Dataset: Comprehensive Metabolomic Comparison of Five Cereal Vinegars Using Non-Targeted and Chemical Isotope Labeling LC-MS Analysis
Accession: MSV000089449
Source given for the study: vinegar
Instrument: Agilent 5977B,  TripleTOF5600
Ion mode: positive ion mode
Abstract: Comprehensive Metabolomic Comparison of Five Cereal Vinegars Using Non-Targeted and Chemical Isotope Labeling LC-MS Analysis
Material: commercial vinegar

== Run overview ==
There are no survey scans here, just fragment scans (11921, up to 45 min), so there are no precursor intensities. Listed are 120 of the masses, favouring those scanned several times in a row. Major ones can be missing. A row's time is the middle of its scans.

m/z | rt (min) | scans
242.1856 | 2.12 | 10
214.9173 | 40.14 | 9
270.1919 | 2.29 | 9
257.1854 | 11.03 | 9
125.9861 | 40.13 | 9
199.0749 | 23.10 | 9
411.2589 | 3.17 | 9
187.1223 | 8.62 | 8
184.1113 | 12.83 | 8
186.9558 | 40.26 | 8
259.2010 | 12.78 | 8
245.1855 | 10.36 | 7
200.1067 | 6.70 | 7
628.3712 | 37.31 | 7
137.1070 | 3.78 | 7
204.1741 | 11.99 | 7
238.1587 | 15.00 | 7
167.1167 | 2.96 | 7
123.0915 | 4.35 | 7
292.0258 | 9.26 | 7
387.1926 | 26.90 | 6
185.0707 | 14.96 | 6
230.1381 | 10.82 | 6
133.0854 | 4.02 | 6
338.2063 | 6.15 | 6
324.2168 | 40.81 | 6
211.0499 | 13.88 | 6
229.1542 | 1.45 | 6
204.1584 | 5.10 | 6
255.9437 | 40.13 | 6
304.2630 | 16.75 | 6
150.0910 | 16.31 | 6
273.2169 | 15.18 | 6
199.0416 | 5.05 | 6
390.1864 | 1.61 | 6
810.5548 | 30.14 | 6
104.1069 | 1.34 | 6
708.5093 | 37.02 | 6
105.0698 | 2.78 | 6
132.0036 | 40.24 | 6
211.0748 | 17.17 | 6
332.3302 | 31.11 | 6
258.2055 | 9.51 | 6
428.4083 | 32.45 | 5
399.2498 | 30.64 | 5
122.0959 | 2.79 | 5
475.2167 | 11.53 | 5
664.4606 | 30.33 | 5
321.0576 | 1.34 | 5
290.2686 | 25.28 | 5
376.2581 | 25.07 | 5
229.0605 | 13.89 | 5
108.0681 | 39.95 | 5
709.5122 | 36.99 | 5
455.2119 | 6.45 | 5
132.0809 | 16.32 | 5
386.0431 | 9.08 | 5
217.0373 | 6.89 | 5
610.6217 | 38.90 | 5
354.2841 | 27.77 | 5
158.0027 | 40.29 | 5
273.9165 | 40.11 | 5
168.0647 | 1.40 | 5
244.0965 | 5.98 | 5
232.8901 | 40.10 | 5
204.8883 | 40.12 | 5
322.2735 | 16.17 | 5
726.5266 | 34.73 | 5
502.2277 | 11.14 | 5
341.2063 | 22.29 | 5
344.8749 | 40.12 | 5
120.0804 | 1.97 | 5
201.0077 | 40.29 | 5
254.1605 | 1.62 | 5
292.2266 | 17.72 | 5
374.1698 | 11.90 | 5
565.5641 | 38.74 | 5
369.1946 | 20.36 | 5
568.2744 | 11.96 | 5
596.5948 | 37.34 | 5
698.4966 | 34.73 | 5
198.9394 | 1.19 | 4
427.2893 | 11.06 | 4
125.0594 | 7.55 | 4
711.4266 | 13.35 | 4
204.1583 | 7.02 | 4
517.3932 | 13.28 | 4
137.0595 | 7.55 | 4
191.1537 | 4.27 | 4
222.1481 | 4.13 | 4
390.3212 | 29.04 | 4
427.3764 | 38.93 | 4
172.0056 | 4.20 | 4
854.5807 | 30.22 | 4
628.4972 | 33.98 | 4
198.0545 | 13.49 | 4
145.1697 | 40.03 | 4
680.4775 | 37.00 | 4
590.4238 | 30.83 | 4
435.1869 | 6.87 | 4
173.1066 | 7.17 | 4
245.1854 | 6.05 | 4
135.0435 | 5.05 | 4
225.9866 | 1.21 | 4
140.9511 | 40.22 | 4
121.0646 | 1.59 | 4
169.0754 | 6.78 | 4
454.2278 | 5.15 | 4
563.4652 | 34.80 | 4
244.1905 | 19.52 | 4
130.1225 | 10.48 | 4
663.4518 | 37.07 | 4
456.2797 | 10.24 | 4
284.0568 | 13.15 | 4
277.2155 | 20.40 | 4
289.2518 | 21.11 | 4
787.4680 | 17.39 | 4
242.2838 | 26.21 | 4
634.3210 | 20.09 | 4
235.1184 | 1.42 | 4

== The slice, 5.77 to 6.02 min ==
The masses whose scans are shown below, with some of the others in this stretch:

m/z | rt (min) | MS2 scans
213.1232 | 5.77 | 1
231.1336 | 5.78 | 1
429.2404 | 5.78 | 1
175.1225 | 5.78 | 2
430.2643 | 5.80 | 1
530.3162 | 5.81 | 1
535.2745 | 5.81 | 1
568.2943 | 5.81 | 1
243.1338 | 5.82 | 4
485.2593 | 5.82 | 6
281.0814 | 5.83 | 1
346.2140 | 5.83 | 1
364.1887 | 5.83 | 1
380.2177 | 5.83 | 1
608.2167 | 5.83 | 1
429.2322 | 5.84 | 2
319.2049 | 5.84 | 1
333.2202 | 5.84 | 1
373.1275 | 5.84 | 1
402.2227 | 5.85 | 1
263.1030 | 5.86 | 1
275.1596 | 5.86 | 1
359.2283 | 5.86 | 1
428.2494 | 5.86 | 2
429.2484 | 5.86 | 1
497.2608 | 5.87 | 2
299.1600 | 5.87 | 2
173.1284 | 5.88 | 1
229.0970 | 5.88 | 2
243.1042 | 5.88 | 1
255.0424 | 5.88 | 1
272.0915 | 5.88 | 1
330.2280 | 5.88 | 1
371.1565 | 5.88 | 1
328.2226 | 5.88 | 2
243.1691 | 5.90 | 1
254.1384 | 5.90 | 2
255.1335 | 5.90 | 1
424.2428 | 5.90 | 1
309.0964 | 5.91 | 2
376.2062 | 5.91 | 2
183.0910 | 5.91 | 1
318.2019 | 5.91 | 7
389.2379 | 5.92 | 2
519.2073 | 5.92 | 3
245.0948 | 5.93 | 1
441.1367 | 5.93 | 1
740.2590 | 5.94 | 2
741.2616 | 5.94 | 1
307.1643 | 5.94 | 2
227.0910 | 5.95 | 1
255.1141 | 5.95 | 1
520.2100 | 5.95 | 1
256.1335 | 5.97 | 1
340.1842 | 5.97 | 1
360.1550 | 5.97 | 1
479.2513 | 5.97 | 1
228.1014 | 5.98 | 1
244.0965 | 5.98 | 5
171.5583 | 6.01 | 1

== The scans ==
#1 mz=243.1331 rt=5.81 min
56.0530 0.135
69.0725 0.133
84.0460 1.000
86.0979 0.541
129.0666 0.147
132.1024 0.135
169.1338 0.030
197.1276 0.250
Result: Tentative composition C11H19N2O4+. This ion alone may not settle the call. Much of the strong signal is not assigned to this ion.

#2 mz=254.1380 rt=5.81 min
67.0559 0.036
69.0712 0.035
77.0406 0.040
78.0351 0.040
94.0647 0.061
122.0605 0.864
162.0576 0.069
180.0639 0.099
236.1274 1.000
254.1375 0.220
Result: Likely formula C13H19NO4 ([M+H]+, ion C13H20NO4+).
Peak formulas, by exact mass: 94.0647 C6H8N+ (C7H12O4 lost); 122.0605 C7H8NO+ (C6H12O3 lost); 236.1274 C13H18NO3+ (H2O lost); 254.1375 C13H20NO4+ (precursor)

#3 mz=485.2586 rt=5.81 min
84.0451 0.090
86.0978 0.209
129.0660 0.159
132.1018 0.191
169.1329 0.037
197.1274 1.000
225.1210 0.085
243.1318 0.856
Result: Tentative composition C22H37N4O8+.
Peak formulas, by exact mass: 84.0451 C4H6NO+; 129.0660 C5H9N2O2+; 132.1018 C6H14NO2+; 197.1274 C10H17N2O2+; 243.1318 C6H19N4O6+

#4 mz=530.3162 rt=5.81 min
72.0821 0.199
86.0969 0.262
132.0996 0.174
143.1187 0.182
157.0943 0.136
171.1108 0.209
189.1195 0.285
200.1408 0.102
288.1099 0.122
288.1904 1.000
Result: Small ions: 143.1187 C7H15N2O+, 86.0969 C5H12N+. Possible markers: 86.0969 (leucine or isoleucine immonium). No formula scored well. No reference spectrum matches.

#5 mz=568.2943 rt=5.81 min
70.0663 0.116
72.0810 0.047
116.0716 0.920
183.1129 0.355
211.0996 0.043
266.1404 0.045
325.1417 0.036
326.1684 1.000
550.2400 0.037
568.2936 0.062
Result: Small ions: 116.0716 C5H10NO2+, 70.0663 C4H8N+. No formula scored well. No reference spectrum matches.

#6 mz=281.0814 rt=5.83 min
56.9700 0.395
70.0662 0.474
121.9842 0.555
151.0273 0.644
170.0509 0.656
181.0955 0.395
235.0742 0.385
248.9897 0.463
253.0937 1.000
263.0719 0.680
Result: Precursor loses H2O to 263.0719. Small ions: 70.0662 C4H8N+. Possible markers: 70.0662 (proline immonium). No formula scored well. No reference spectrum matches.

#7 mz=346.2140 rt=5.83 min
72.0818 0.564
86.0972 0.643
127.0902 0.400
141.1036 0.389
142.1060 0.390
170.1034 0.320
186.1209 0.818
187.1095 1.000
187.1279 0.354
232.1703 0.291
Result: Small ions: 86.0972 C5H12N+, 72.0818 C4H10N+. Possible markers: 86.0972 (leucine or isoleucine immonium). No formula scored well. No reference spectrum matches.

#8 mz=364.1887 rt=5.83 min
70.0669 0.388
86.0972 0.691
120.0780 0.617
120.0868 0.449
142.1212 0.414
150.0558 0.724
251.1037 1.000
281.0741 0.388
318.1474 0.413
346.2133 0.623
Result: Precursor loses C2H6O to 318.1474. Small ions: 86.0972 C5H12N+. Possible markers: 86.0972 (leucine or isoleucine immonium). No formula scored well. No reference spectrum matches.

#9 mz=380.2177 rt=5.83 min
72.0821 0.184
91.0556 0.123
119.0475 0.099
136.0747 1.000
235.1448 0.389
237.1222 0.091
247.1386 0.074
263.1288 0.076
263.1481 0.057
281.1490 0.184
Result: [M+H]+ of C19H29N3O5; a weak lead is Tyr-Val-Val, CC(C)C(NC(=O)C(NC(=O)C(N)Cc1ccc(O)cc1)C(C)C)C(=O)O or something close to it.
Ranked candidates for C19H29N3O5 [M+H]+: Tyr-Val-Val, CC(C)C(NC(=O)C(NC(=O)C(N)Cc1ccc(O)cc1)C(C)C)C(=O)O 0.24; other 0.76
Peak formulas, by exact mass: 136.0747 C8H10NO+; 235.1448 C13H19N2O2+ (C6H11NO3 lost); 237.1222 C12H17N2O3+ (C7H13NO2 lost); 263.1288 C15H19O4+ (C4H11N3O lost); 281.1490 C14H21N2O4+ (C5H9NO lost)

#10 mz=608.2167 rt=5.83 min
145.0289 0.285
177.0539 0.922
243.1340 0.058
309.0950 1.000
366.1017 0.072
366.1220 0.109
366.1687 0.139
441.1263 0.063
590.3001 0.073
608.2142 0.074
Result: Likely formula C25H34O16 ([M+NH4]+, ion C25H38NO16+).
Ranked candidates for C25H34O16 [M+NH4]+: COc1cc(C=CC(=O)OCC2OC(OC3C(O)COC(OC(CO)C(O)C(O)C=O)C3O)C(O)C2O)ccc1O 0.05; COc1cc(C=CC(=O)OCC2OC(OC3C(O)COC(OC4COC(O)C(O)C4O)C3O)C(O)C2O)ccc1O 0.05; other 0.90
Peak formulas, by exact mass: 145.0289 C9H5O2+; 177.0539 C10H9O3+; 309.0950 C15H17O7+; 366.1017 C13H20NO11+; 366.1220 C10H24NO13+; 366.1687 C22H24NO4+; 441.1263 C16H25O14+ (C9H13NO2 lost); 608.2142 C25H38NO16+ (precursor)

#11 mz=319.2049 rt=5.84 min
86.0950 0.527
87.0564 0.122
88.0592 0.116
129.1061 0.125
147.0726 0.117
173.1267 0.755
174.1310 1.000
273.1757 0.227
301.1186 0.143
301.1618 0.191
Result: Ion formula C14H28N3O5+; adduct and structure open. The selected precursor is its M+1 isotope peak.

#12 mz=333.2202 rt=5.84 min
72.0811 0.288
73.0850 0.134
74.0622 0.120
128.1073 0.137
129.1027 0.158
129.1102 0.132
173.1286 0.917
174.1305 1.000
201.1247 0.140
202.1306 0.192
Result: Small ions: 72.0811 C4H10N+. No formula scored well. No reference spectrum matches.

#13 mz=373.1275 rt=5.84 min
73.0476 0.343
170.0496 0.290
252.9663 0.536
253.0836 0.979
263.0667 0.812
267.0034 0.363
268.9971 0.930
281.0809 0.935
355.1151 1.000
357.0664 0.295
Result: Tentative composition C20H21O7+. Much of the strong signal is not assigned to this ion.

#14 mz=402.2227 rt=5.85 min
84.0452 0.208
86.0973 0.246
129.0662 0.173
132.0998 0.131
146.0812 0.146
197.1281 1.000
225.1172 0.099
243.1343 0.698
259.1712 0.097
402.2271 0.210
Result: Small ions: 146.0812 C6H12NO3+, 86.0973 C5H12N+, 84.0452 C4H6NO+. Possible markers: 86.0973 (leucine or isoleucine immonium), 84.0452 (glutamate or glutamine fragment). No formula scored well. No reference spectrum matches.

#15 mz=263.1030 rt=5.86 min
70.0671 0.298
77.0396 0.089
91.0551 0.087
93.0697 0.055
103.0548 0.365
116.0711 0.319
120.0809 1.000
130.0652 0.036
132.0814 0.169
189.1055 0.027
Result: Tentative composition C13H15N2O4+.
Ranked candidates for C13H14N2O4 [M+H]+: O=C(O)CC1NC(=O)C(Cc2ccccc2)NC1=O 0.06; 2-(3-benzyl-2,5-dioxopiperazin-1-yl)acetic acid, O=C(O)CN1CC(=O)NC(Cc2ccccc2)C1=O 0.05; other 0.89
Peak formulas, by exact mass: 77.0396 C6H5+ (C7H10N2O4 lost); 91.0551 C7H7+ (C6H8N2O4 lost); 93.0697 C7H9+ (C6H6N2O4 lost); 103.0548 C8H7+ (C5H8N2O4 lost); 116.0711 C5H10NO2+ (C8H5NO2 lost); 120.0809 C8H10N+ (C5H5NO4 lost); 132.0814 C9H10N+ (C4H5NO4 lost)

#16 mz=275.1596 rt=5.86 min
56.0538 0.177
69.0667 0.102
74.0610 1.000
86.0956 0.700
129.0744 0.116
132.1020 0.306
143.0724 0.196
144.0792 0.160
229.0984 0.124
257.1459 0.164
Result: Likely formula C12H22N2O5 ([M+H]+, ion C12H23N2O5+). Likely class: Carboxylic acids and derivatives.
Peak formulas, by exact mass: 74.0610 C3H8NO+; 86.0956 C5H12N+ (C7H11NO5 lost); 132.1020 C6H14NO2+ (C6H9NO3 lost); 143.0724 C10H9N+•

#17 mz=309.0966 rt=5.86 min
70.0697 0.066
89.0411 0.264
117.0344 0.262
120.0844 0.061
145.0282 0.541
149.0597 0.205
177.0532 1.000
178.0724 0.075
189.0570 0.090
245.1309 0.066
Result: Ion formula C15H17O7+; adduct and structure open. Possibly formed in the source.

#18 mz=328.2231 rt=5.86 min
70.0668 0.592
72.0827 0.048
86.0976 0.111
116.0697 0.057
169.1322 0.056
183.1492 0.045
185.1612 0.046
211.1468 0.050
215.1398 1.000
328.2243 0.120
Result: Small ions: 116.0697 C5H10NO2+, 86.0976 C5H12N+. No formula scored well. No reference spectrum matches.

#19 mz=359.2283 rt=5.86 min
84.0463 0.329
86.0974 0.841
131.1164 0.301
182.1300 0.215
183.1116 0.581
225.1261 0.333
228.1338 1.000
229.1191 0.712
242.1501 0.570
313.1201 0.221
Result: Likely formula C16H30N4O5 ([M+H]+, ion C16H31N4O5+).
Ranked candidates for C16H30N4O5 [M+H]+: Ile-Gln-Val, CCC(C)C(N)C(=O)NC(CCC(N)=O)C(=O)NC(C(=O)O)C(C)C 0.18; Leu-Gln-Val, CC(C)CC(N)C(=O)NC(CCC(N)=O)C(=O)NC(C(=O)O)C(C)C 0.09; other 0.73
Peak formulas, by exact mass: 86.0974 C5H12N+; 225.1261 C14H15N3+•; 228.1338 C10H18N3O3+ (C6H13NO2 lost); 229.1191 C10H17N2O4+ (C6H14N2O lost); 242.1501 C11H20N3O3+ (C5H11NO2 lost)

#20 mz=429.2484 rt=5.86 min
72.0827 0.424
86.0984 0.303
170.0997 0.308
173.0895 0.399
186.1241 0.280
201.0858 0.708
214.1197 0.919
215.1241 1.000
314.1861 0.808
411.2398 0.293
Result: Precursor loses H2O to 411.2398. No formula scored well. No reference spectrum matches.

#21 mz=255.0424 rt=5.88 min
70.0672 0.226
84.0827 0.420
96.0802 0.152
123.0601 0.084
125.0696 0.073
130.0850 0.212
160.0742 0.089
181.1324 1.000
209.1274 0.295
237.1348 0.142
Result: Small ions: 96.0802 C6H10N+. No formula scored well. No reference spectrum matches.

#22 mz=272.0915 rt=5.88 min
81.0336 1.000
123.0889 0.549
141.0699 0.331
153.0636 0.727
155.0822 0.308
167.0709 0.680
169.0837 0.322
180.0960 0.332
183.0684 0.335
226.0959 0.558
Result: Small ions: 141.0699 C11H9+. No formula scored well. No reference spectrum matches.

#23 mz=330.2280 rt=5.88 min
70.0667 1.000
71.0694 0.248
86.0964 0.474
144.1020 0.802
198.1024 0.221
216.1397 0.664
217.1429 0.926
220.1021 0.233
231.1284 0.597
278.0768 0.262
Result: Small ions: 86.0964 C5H12N+. Possible markers: 86.0964 (leucine or isoleucine immonium). No formula scored well. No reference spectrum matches.

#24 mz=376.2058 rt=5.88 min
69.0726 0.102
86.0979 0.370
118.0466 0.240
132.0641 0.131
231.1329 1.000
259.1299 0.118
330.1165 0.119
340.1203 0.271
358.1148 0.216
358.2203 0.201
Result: Ion formula C16H30N3O7+; adduct and structure open. A better scan would help confirm this.

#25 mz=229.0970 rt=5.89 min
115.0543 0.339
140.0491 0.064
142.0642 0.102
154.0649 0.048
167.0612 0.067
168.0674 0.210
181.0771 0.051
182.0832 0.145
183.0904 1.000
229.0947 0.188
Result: Likely formula C13H12N2O2 ([M+H]+, ion C13H13N2O2+).

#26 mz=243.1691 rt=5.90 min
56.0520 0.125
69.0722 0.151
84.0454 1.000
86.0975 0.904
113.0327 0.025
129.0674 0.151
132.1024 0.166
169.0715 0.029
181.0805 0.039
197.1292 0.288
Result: Tentative composition C12H23N2O3+.
Peak formulas, by exact mass: 84.0454 C4H6NO+ (C8H17NO2 lost); 86.0975 C5H12N+ (C7H11NO3 lost); 132.1024 C6H14NO2+ (C6H9NO lost); 197.1292 C10H17N2O2+ (C2H6O lost)

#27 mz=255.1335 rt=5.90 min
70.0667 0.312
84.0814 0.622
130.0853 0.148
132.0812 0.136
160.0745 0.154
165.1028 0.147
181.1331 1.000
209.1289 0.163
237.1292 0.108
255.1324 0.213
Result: Likely formula C12H18N2O4 ([M+H]+, ion C12H19N2O4+).
Peak formulas, by exact mass: 84.0814 C5H10N+ (C7H9NO4 lost); 130.0853 C6H12NO2+ (C6H7NO2 lost); 132.0812 C9H10N+ (C3H9NO4 lost); 165.1028 C9H13N2O+ (C3H6O3 lost); 181.1331 C10H17N2O+ (C2H2O3 lost); 209.1289 C11H17N2O2+ (CH2O2 lost); 255.1324 C12H19N2O4+ (precursor)

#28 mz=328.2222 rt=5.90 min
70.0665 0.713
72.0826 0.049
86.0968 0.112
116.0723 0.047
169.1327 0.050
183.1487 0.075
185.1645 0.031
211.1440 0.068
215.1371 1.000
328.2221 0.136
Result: Tentative composition C16H30N3O4+. A better scan would help confirm this.

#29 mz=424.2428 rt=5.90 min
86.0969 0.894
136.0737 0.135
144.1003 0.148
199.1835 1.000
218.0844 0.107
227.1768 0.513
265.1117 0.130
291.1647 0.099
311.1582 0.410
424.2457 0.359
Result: Likely formula C21H33N3O6 ([M+H]+, ion C21H34N3O6+).
Peak formulas, by exact mass: 86.0969 C5H12N+; 218.0844 C15H10N2+•; 227.1768 C12H23N2O2+ (C9H11NO4 lost); 311.1582 C15H23N2O5+ (C6H11NO lost); 424.2457 C21H34N3O6+ (precursor)

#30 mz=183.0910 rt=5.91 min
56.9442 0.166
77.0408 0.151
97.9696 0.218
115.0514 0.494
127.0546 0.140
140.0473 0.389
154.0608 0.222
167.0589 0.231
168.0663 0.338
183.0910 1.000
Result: Ion formula C12H11N2+; adduct and structure open. Much of the strong signal is not assigned to this ion.

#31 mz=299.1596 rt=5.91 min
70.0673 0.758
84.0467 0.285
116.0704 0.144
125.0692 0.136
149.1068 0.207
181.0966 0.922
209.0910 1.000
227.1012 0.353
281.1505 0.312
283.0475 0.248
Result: Tentative composition C14H23N2O5+. This ion alone may not settle the call.
Peak formulas, by exact mass: 116.0704 C5H10NO2+ (C9H13NO3 lost); 149.1068 C9H13N2+ (C5H10O5 lost); 181.0966 C9H13N2O2+ (C5H10O3 lost); 209.0910 C10H13N2O3+ (C4H10O2 lost); 227.1012 C10H15N2O4+ (C4H8O lost); 281.1505 C14H21N2O4+ (H2O lost)

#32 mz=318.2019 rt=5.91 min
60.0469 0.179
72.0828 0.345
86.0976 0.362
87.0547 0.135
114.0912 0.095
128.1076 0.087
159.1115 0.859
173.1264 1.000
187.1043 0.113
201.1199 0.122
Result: Ion formula C14H28N3O5+; adduct and structure open. A better scan would help confirm this. Much of the strong signal is not assigned to this ion.

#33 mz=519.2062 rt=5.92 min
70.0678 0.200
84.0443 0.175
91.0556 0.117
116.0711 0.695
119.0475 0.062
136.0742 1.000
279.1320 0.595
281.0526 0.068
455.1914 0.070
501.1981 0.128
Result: Likely formula C24H30N4O9 ([M+H]+, ion C24H31N4O9+).
Ranked candidates: O=C(O)CCC(NC(=O)C1CCC(=O)N1)C(=O)NC(Cc1ccc(O)cc1)C(=O)N1CCCC1C(=O)O as [M+H]+ (in silico) 0.09; NC(CCC(=O)O)C(=O)NC(CCC(=O)O)C(=O)NC(Cc1ccc(O)cc1)C(=O)N1CCCC1C(=O)O as [M+H-H2O]+ (in silico) 0.03; other 0.88
Peak formulas, by exact mass: 84.0443 C4H6NO+; 116.0711 C5H10NO2+; 281.0526 C10H9N4O6+; 455.1914 C23H27N4O6+ (CH2O2 + H2O lost); 501.1981 C24H29N4O8+ (H2O lost)

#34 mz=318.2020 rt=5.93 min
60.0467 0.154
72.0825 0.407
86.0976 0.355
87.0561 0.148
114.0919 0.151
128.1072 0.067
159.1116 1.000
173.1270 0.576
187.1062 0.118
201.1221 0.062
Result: Ion formula C14H28N3O5+; adduct and structure open. A better scan would help confirm this.

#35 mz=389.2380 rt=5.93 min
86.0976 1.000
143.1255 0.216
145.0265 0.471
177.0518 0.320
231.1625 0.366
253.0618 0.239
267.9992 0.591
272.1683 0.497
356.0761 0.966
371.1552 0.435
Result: Small ions: 86.0976 C5H12N+. Possible markers: 86.0976 (leucine or isoleucine immonium). No formula scored well. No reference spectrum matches.

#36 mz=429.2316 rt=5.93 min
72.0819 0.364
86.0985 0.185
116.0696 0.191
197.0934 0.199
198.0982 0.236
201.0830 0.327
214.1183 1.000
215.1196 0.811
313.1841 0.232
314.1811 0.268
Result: The ion at 215.1196 would be the monomer if this is a proton-bound dimer. Small ions: 116.0696 C5H10NO2+, 72.0819 C4H10N+. No formula scored well. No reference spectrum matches.

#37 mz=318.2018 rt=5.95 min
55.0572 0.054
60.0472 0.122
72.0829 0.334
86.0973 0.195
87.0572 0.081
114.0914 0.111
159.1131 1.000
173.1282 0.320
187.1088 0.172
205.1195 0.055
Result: Likely formula C14H27N3O5 ([M+H]+, ion C14H28N3O5+).
Ranked candidates for C14H27N3O5 [M+H]+: Ser-Val-Leu, CC(C)CC(NC(=O)C(NC(=O)C(N)CO)C(C)C)C(=O)O 0.12; Ser-Val-Ile, CCC(C)C(NC(=O)C(NC(=O)C(N)CO)C(C)C)C(=O)O 0.12; other 0.76
Peak formulas, by exact mass: 86.0973 C5H12N+; 114.0914 C6H12NO+; 159.1131 C7H15N2O2+ (C7H13NO3 lost); 173.1282 C8H17N2O2+ (C6H11NO3 lost); 187.1088 C8H15N2O3+ (C6H13NO2 lost); 205.1195 C8H17N2O4+ (C6H11NO lost)

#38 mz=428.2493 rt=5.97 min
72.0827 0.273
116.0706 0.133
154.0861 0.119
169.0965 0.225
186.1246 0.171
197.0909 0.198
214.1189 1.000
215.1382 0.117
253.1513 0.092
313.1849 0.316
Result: Likely formula C19H33N5O6 ([M+H]+, ion C19H34N5O6+). Likely class: Carboxylic acids and derivatives.
Ranked candidates for C19H33N5O6 [M+H]+: CC(C)C(N)C(=O)NC(CC(N)=O)C(=O)NC(C(=O)N1CCCC1C(=O)O)C(C)C (in silico) 0.10; CC(C)C(NC(=O)C(N)CC(N)=O)C(=O)NC(C(=O)N1CCCC1C(=O)O)C(C)C (in silico) 0.06; other 0.84
Peak formulas, by exact mass: 116.0706 C5H10NO2+; 154.0861 C8H12NO2+; 169.0965 C8H13N2O2+; 186.1246 C8H16N3O2+; 214.1189 C9H16N3O3+; 215.1382 C10H19N2O3+; 253.1513 C8H21N4O5+ (C11H13NO lost)

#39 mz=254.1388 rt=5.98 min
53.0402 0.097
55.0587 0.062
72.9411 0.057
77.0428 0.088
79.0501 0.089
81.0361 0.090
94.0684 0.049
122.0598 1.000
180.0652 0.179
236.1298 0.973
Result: Precursor loses H2O to 236.1298. Ranked ion formulas (unconfirmed): C13H20NO4+, score 0.90. Top candidate: [M+H]+ of C13H19NO4. If C13H20NO4+: assigned product ions: 236.1298 C13H18NO3+, 180.0652 C9H10NO3+, 122.0598 C7H8NO+. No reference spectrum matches.

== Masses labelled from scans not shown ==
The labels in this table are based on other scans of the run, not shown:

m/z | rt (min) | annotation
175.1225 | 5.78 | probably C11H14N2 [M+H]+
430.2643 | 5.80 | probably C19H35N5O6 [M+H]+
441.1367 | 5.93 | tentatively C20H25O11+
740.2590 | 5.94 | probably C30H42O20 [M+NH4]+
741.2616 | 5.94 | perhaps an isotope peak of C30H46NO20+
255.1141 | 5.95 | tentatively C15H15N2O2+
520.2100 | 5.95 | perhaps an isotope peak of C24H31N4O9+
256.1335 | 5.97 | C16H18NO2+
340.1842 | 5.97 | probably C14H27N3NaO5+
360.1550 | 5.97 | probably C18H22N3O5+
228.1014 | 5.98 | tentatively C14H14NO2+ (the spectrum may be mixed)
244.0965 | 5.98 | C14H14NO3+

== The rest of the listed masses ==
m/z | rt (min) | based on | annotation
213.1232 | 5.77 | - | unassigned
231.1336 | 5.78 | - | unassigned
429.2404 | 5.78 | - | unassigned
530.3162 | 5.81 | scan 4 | unassigned
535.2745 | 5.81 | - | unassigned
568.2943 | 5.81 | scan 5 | unassigned
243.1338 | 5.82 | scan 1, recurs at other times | tentatively C11H19N2O4+ (the spectrum may be mixed) (perhaps background, or a peak's tail)
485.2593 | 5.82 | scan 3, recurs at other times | tentatively C22H37N4O8+ (perhaps background, or a peak's tail)
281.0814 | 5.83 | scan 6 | unassigned
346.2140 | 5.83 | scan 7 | unassigned
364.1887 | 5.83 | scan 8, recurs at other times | unassigned (perhaps background, or a peak's tail)
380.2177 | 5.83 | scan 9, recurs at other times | tentatively Tyr-Val-Val or an isomer, C19H29N3O5 [M+H]+ (perhaps background, or a peak's tail)
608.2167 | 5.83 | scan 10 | probably C25H34O16 [M+NH4]+
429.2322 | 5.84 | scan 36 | unassigned
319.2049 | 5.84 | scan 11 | perhaps an isotope peak of C14H28N3O5+
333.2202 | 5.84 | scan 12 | unassigned
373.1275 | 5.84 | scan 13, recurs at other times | tentatively C20H21O7+ (the spectrum may be mixed) (perhaps background, or a peak's tail)
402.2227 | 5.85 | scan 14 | unassigned
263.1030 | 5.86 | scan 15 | tentatively C13H15N2O4+
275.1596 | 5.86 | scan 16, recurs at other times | probably C12H22N2O5 [M+H]+ (perhaps background, or a peak's tail)
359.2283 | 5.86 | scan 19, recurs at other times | probably C16H30N4O5 [M+H]+ (perhaps background, or a peak's tail)
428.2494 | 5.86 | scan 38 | probably C19H33N5O6 [M+H]+
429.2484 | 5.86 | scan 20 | unassigned
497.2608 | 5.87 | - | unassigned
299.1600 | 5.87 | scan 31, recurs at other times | tentatively C14H23N2O5+ (perhaps background, or a peak's tail)
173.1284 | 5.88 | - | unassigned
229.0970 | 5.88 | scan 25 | probably C13H12N2O2 [M+H]+
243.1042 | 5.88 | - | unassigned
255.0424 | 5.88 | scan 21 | unassigned
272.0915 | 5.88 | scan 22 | unassigned
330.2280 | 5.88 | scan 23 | unassigned
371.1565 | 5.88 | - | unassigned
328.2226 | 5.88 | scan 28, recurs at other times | tentatively C16H30N3O4+ (perhaps background, or a peak's tail)
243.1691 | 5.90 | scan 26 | tentatively C12H23N2O3+
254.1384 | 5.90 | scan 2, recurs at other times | probably C13H19NO4 [M+H]+ (perhaps background, or a peak's tail)
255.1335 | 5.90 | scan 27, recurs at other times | probably C12H18N2O4 [M+H]+ (perhaps background, or a peak's tail)
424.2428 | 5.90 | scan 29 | probably C21H33N3O6 [M+H]+
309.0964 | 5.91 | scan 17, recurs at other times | probably C15H17O7+ (perhaps background, or a peak's tail)
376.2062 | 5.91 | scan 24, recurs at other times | probably C16H30N3O7+ (perhaps background, or a peak's tail)
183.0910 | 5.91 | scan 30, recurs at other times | probably C12H11N2+ (the spectrum may be mixed) (perhaps background, or a peak's tail)
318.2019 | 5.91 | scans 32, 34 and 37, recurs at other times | probably C14H27N3O5 [M+H]+ (perhaps background, or a peak's tail)
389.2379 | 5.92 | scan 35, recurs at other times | unassigned (perhaps background, or a peak's tail)
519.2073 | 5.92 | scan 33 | probably C24H30N4O9 [M+H]+
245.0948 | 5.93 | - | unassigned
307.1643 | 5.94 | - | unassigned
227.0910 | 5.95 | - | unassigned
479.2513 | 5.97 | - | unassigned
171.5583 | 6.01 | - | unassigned